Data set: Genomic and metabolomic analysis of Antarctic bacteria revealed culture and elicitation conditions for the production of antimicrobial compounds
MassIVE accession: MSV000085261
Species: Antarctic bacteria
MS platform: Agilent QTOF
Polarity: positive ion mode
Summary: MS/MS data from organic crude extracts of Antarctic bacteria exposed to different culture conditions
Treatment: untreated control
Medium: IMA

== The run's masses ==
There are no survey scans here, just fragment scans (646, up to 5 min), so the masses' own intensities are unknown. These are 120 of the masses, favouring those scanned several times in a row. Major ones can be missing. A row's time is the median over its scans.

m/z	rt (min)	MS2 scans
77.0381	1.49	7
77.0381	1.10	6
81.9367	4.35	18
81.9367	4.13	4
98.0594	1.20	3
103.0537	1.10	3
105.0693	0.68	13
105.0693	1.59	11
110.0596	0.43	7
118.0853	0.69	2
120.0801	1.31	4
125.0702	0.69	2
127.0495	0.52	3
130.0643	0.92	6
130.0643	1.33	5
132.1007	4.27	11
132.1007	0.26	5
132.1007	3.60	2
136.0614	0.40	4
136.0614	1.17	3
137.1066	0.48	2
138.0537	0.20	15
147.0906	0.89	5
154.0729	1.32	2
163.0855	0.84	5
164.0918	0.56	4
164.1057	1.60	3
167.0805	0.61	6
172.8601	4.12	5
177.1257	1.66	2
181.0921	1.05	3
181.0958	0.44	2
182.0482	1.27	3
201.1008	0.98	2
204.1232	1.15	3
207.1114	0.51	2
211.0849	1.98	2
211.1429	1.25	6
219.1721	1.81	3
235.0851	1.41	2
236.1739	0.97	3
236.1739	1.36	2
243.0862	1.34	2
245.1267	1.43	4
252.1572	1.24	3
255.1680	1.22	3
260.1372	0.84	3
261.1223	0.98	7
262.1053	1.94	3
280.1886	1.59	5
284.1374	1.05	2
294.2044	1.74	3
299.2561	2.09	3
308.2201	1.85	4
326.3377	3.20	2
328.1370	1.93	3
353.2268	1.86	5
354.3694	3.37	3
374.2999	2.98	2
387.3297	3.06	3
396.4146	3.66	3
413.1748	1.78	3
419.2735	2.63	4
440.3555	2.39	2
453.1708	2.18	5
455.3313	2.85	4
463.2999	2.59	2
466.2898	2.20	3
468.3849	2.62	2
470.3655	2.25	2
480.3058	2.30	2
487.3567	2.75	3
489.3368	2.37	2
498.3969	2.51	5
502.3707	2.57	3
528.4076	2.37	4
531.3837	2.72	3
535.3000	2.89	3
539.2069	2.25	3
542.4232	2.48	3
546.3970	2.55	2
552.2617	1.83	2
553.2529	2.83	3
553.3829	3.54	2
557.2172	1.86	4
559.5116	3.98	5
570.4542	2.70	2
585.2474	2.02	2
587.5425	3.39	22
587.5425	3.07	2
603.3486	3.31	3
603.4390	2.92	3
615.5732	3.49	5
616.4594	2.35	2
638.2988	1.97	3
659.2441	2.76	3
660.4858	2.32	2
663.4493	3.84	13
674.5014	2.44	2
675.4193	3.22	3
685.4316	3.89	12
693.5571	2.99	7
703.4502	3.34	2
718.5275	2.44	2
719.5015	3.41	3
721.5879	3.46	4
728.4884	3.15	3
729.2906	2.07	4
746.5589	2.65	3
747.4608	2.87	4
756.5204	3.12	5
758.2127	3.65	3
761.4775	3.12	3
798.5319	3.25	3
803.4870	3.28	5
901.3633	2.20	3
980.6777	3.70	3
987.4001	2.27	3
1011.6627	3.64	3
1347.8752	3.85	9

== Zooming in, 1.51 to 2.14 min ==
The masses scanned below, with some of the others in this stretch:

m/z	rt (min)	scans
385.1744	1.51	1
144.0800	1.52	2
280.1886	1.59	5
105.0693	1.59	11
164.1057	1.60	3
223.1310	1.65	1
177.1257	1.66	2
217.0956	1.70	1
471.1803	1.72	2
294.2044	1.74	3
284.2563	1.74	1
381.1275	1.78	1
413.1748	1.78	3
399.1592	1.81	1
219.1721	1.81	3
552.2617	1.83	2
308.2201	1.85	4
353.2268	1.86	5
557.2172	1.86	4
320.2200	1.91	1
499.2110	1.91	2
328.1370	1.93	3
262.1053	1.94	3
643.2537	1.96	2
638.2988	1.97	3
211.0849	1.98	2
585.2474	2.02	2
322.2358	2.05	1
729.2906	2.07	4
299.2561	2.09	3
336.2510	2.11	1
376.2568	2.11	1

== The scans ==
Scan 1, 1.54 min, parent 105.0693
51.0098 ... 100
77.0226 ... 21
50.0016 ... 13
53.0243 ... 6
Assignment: Tentative composition C8H9+. A better scan would help confirm this. Much of the strong signal is not assigned to this ion.

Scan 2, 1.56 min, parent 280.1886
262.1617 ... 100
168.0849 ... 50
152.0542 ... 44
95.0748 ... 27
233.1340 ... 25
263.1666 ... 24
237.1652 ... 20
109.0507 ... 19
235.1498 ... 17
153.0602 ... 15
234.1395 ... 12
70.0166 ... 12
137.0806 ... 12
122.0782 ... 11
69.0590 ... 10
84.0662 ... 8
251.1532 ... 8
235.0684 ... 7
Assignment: Ion formula C16H26NO3+; adduct and structure open. A better scan would help confirm this.

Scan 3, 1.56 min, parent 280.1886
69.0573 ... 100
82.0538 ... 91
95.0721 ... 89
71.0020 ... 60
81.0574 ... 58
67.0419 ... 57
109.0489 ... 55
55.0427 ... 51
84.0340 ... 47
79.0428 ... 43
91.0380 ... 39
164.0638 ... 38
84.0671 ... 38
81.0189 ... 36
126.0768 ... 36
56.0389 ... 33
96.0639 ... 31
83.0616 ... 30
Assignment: Ion formula C16H26NO3+; adduct and structure open. A better scan would help confirm this. Much of the strong signal is not assigned to this ion.

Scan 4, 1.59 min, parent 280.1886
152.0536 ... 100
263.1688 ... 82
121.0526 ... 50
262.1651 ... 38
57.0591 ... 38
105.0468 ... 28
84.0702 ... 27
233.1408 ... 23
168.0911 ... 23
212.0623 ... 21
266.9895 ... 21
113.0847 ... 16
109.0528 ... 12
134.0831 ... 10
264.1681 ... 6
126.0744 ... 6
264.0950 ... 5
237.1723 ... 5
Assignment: Ion formula C16H26NO3+; adduct and structure open. A better scan would help confirm this.

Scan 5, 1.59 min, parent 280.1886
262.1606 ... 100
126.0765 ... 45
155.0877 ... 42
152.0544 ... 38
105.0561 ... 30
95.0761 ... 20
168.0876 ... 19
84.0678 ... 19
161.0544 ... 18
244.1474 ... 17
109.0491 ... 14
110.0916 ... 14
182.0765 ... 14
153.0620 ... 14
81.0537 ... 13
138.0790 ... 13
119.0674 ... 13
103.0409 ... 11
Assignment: Ion formula C16H26NO3+; adduct and structure open. A better scan would help confirm this. Much of the strong signal is not assigned to this ion.

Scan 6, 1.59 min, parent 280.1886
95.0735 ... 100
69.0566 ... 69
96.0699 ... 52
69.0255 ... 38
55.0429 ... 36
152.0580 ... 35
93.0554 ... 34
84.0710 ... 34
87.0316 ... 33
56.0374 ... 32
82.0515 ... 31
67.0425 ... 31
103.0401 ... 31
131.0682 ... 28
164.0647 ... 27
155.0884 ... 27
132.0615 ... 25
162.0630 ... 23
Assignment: Ion formula C16H26NO3+; adduct and structure open. A better scan would help confirm this. Much of the strong signal is not assigned to this ion.

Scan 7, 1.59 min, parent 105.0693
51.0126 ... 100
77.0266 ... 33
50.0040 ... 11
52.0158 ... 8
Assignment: Tentative composition C8H9+. A better scan would help confirm this. Much of the strong signal is not assigned to this ion.

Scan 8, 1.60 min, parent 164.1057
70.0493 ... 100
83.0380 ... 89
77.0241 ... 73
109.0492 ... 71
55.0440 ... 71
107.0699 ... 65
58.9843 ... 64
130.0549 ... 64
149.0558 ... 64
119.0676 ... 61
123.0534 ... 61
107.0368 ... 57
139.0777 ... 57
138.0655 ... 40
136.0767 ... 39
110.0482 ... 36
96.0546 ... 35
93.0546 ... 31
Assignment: Tentative composition C10H14NO+. A better scan would help confirm this.

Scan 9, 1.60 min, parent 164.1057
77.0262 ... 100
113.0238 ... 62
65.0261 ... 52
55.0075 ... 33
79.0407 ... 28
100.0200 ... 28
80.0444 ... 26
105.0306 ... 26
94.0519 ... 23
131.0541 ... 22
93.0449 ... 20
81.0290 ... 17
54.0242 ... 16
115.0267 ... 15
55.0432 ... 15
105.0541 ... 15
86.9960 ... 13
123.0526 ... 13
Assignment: Tentative composition C10H14NO+. Much of the strong signal is not assigned to this ion.

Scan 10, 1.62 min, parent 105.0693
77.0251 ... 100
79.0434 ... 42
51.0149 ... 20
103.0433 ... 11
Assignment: Tentative composition C8H9+. A better scan would help confirm this. Much of the strong signal is not assigned to this ion.

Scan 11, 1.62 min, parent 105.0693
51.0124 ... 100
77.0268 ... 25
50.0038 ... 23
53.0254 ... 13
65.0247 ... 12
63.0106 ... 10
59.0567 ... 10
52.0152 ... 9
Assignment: Tentative composition C8H9+. Much of the strong signal is not assigned to this ion.

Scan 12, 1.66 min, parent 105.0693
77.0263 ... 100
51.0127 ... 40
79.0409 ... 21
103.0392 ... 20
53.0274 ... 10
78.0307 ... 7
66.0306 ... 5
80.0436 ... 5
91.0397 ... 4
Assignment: Tentative composition C8H9+. A better scan would help confirm this. Much of the strong signal is not assigned to this ion.

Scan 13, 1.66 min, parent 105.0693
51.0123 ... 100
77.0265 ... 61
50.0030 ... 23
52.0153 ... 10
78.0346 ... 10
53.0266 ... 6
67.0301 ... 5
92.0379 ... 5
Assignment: Tentative composition C8H9+. A better scan would help confirm this. Much of the strong signal is not assigned to this ion.

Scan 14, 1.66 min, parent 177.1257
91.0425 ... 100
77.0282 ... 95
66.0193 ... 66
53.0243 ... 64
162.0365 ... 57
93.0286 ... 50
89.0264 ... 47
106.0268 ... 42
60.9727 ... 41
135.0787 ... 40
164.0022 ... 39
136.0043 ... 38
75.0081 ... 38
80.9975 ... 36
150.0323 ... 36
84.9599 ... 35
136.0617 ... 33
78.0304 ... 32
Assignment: Precursor loses C3H6 to 135.0787. Small ions: 75.0081 C2H3O3+.

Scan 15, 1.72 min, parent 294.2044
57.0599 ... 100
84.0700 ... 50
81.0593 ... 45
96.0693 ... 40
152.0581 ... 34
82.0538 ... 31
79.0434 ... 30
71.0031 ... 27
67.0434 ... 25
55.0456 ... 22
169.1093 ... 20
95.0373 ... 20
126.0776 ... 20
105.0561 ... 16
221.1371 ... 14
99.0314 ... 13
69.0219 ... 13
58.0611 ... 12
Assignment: Tentative composition C17H28NO3+. A better scan would help confirm this. Much of the strong signal is not assigned to this ion.

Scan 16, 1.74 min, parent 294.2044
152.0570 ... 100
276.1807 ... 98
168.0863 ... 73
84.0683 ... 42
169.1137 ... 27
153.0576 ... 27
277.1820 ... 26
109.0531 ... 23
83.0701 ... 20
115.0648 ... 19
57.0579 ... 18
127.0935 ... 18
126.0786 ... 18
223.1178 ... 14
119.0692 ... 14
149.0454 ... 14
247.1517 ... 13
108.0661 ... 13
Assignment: Tentative composition C17H28NO3+. A better scan would help confirm this. Much of the strong signal is not assigned to this ion.

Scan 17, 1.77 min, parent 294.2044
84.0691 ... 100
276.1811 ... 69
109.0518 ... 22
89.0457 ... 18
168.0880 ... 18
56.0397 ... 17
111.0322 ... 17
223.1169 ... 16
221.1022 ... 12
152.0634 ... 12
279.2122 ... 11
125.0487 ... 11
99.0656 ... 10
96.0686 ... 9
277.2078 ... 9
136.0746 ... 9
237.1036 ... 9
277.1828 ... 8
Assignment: Tentative composition C17H28NO3+. A better scan would help confirm this.

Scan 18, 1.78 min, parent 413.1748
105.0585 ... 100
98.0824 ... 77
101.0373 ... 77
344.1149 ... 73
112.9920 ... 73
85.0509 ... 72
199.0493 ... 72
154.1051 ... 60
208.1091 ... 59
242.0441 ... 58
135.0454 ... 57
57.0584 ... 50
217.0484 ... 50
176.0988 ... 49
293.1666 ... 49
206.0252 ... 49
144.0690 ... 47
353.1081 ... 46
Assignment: Ion formula C18H30NaO9+; adduct and structure open. A better scan would help confirm this. Much of the strong signal is not assigned to this ion.

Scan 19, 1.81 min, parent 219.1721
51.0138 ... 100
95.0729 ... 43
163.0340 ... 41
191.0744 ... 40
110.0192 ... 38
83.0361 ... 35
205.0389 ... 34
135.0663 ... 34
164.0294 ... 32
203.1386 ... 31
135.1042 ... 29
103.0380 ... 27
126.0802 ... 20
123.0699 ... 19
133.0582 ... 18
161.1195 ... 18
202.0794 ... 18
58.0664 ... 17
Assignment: Tentative composition C15H23O+. A better scan would help confirm this.

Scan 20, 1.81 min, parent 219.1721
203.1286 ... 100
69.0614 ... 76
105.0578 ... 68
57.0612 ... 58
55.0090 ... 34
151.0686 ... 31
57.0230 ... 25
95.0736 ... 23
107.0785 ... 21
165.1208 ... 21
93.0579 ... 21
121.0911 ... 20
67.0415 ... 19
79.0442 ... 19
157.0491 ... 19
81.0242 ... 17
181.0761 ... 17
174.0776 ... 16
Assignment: Tentative composition C15H23O+. A better scan would help confirm this. Much of the strong signal is not assigned to this ion.

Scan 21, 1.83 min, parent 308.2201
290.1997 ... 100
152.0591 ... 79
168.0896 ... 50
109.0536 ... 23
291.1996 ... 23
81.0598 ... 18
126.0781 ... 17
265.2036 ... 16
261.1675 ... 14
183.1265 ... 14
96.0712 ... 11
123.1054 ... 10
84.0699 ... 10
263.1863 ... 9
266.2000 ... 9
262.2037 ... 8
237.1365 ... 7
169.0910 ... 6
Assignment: Ion formula C18H30NO3+; adduct and structure open. A better scan would help confirm this. Much of the strong signal is not assigned to this ion.

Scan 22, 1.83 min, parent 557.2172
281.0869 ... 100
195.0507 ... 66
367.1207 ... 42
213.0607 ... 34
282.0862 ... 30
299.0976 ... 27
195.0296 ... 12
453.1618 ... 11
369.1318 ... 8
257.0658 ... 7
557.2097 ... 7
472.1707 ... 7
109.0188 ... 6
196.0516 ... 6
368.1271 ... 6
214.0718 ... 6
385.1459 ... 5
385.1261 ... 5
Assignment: [M+Na]+ of C24H38O13, probably CC(O)CC(=O)OC(C)CC(=O)OC(C)CC(=O)OC(C)CC(=O)OC(C)CC(=O)OC(C)CC(=O)O. Likely class: Carboxylic acids and derivatives. A better scan would help confirm this.
Peak assignments: m/z 195.0296 C9H7O5+; m/z 195.0507 C6H11O7+; m/z 213.0607 C6H13O8+; m/z 257.0658 C11H13O7+; m/z 281.0869 C10H17O9+; m/z 299.0976 C10H19O10+; m/z 385.1261 C21H21O7+; m/z 453.1618 C18H29O13+
Possible structures for C24H38O13 [M+Na]+ (probability): CC(O)CC(=O)OC(C)CC(=O)OC(C)CC(=O)OC(C)CC(=O)OC(C)CC(=O)OC(C)CC(=O)O 0.75; other 0.25

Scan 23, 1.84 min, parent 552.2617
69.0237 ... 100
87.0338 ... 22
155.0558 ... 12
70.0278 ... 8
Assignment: Elutes with scan 22, and together they fit one molecule, C24H38O13, as [M+Na]+ there and [M+NH4]+ here. So this ion is probably C24H42NO13+.

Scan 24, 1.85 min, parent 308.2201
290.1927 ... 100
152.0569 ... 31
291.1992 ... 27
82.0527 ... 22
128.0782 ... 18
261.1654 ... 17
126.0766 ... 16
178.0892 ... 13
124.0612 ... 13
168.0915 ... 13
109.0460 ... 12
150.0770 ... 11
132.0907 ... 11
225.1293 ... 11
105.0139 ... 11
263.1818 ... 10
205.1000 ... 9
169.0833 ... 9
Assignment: Tentative composition C18H30NO3+. A better scan would help confirm this.

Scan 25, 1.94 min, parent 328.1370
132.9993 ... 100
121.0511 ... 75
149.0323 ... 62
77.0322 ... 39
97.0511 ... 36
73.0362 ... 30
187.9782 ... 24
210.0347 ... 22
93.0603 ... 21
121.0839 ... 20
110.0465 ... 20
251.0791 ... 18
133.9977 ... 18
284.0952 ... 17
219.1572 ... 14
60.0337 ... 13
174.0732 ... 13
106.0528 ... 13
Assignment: Small ions: 121.0839 C5H13O3+.

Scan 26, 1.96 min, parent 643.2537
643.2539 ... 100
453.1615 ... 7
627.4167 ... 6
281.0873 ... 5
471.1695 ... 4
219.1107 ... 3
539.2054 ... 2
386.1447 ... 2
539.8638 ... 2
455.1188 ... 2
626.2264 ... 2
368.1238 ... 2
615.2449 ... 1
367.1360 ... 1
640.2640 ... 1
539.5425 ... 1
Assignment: [M+Na]+ of C28H44O15, probably CC(O)CC(=O)OC(C)CC(=O)OC(C)CC(=O)OC(C)CC(=O)OC(C)CC(=O)OC(C)CC(=O)OC(C)CC(=O)O. Likely class: Carboxylic acids and derivatives. A better scan would help confirm this.
Peak assignments: m/z 281.0873 C10H17O9+; m/z 453.1615 C18H29O13+; m/z 455.1188 C18H24NaO12+; m/z 643.2539 precursor
Possible structures for C28H44O15 [M+Na]+ (probability): CC(O)CC(=O)OC(C)CC(=O)OC(C)CC(=O)OC(C)CC(=O)OC(C)CC(=O)OC(C)CC(=O)OC(C)CC(=O)O 0.75; other 0.25

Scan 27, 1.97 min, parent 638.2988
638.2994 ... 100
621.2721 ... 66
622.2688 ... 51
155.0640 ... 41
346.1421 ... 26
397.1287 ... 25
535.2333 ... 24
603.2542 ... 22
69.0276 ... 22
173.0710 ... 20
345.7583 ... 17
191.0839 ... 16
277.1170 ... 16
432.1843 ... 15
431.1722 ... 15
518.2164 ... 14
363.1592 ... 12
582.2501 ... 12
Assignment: Comes out with scan 26, and together they fit one molecule, C28H44O15, as [M+Na]+ there and [M+NH4]+ here. So this ion is probably C28H48NO15+.
Peak assignments: m/z 191.0839 C15H11+; m/z 346.1421 C22H20NO3+; m/z 397.1287 C15H25O12+; m/z 431.1722 C16H31O13+; m/z 432.1843 C19H30NO10+; m/z 535.2333 C24H39O13+; m/z 621.2721 C28H45O15+ (NH3 lost); m/z 622.2688 C27H44NO15+ (CH4 lost); m/z 638.2994 precursor

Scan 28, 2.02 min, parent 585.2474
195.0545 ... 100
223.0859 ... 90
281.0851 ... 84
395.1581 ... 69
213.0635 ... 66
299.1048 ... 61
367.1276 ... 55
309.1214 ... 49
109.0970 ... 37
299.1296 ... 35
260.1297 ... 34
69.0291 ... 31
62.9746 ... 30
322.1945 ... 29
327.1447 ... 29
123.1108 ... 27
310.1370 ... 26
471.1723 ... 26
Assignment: Ion formula C26H42NaO13+; adduct and structure open. A better scan would help confirm this.

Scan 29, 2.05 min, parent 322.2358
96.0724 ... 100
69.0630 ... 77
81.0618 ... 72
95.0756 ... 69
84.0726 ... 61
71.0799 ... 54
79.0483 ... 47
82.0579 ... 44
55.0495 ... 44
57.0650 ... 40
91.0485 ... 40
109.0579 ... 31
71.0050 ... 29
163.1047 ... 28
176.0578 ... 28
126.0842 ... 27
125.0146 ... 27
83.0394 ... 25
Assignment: Ion formula C19H32NO3+; adduct and structure open. A better scan would help confirm this. Much of the strong signal is not assigned to this ion.

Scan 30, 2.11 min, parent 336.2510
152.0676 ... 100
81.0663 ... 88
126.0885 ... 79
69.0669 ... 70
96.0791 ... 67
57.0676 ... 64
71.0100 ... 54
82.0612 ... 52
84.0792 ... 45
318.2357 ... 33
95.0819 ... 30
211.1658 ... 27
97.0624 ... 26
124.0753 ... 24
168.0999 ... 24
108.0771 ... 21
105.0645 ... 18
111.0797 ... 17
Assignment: Ion formula C20H34NO3+; adduct and structure open. A better scan would help confirm this. Much of the strong signal is not assigned to this ion.

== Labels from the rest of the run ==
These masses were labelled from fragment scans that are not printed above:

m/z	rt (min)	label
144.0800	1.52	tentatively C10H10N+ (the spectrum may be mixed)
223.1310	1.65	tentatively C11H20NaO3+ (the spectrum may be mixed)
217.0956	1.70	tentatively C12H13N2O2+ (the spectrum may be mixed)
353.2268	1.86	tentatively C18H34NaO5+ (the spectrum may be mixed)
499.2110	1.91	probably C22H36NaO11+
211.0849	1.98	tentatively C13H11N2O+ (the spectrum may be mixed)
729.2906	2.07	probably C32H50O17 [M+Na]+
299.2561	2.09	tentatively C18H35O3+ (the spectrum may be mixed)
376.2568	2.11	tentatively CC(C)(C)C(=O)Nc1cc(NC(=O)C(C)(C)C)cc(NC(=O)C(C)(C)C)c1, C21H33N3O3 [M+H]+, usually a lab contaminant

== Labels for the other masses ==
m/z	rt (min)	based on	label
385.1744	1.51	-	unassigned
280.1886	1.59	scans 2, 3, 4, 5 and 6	probably C16H26NO3+
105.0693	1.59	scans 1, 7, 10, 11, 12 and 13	tentatively C8H9+ (the spectrum may be mixed)
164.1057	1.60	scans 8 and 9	tentatively C10H14NO+
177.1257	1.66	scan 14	unassigned
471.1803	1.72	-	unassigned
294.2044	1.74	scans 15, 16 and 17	tentatively C17H28NO3+ (the spectrum may be mixed)
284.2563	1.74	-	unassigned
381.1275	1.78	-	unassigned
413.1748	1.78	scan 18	probably C18H30NaO9+ (the spectrum may be mixed)
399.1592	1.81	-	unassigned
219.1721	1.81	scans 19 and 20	tentatively C15H23O+
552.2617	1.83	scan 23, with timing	probably [M+NH4]+ of the molecule that gives 557.2172 (C24H38O13), usually a lab contaminant
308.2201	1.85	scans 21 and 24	probably C18H30NO3+ (the spectrum may be mixed)
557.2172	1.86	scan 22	likely CC(O)CC(=O)OC(C)CC(=O)OC(C)CC(=O)OC(C)CC(=O)OC(C)CC(=O)OC(C)CC(=O)O, C24H38O13 [M+Na]+, usually a lab contaminant
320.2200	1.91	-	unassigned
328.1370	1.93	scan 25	unassigned
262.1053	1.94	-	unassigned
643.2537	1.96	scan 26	likely CC(O)CC(=O)OC(C)CC(=O)OC(C)CC(=O)OC(C)CC(=O)OC(C)CC(=O)OC(C)CC(=O)OC(C)CC(=O)O, C28H44O15 [M+Na]+, usually a lab contaminant
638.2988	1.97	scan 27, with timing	probably [M+NH4]+ of the molecule that gives 643.2537 (C28H44O15), usually a lab contaminant
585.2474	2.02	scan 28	probably C26H42NaO13+
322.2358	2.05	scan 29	probably C19H32NO3+ (the spectrum may be mixed)
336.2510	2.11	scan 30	probably C20H34NO3+ (the spectrum may be mixed)

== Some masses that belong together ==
- At 1.86 min, 2 masses probably come from one molecule, likely CC(O)CC(=O)OC(C)CC(=O)OC(C)CC(=O)OC(C)CC(=O)OC(C)CC(=O)OC(C)CC(=O)O (C24H38O13), usually a lab contaminant: 557.2172 [M+Na]+ and 552.2617 [M+NH4]+.
- At 1.96 min, 2 masses probably come from one molecule, likely CC(O)CC(=O)OC(C)CC(=O)OC(C)CC(=O)OC(C)CC(=O)OC(C)CC(=O)OC(C)CC(=O)OC(C)CC(=O)O (C28H44O15), usually a lab contaminant: 643.2537 [M+Na]+ and 638.2988 [M+NH4]+.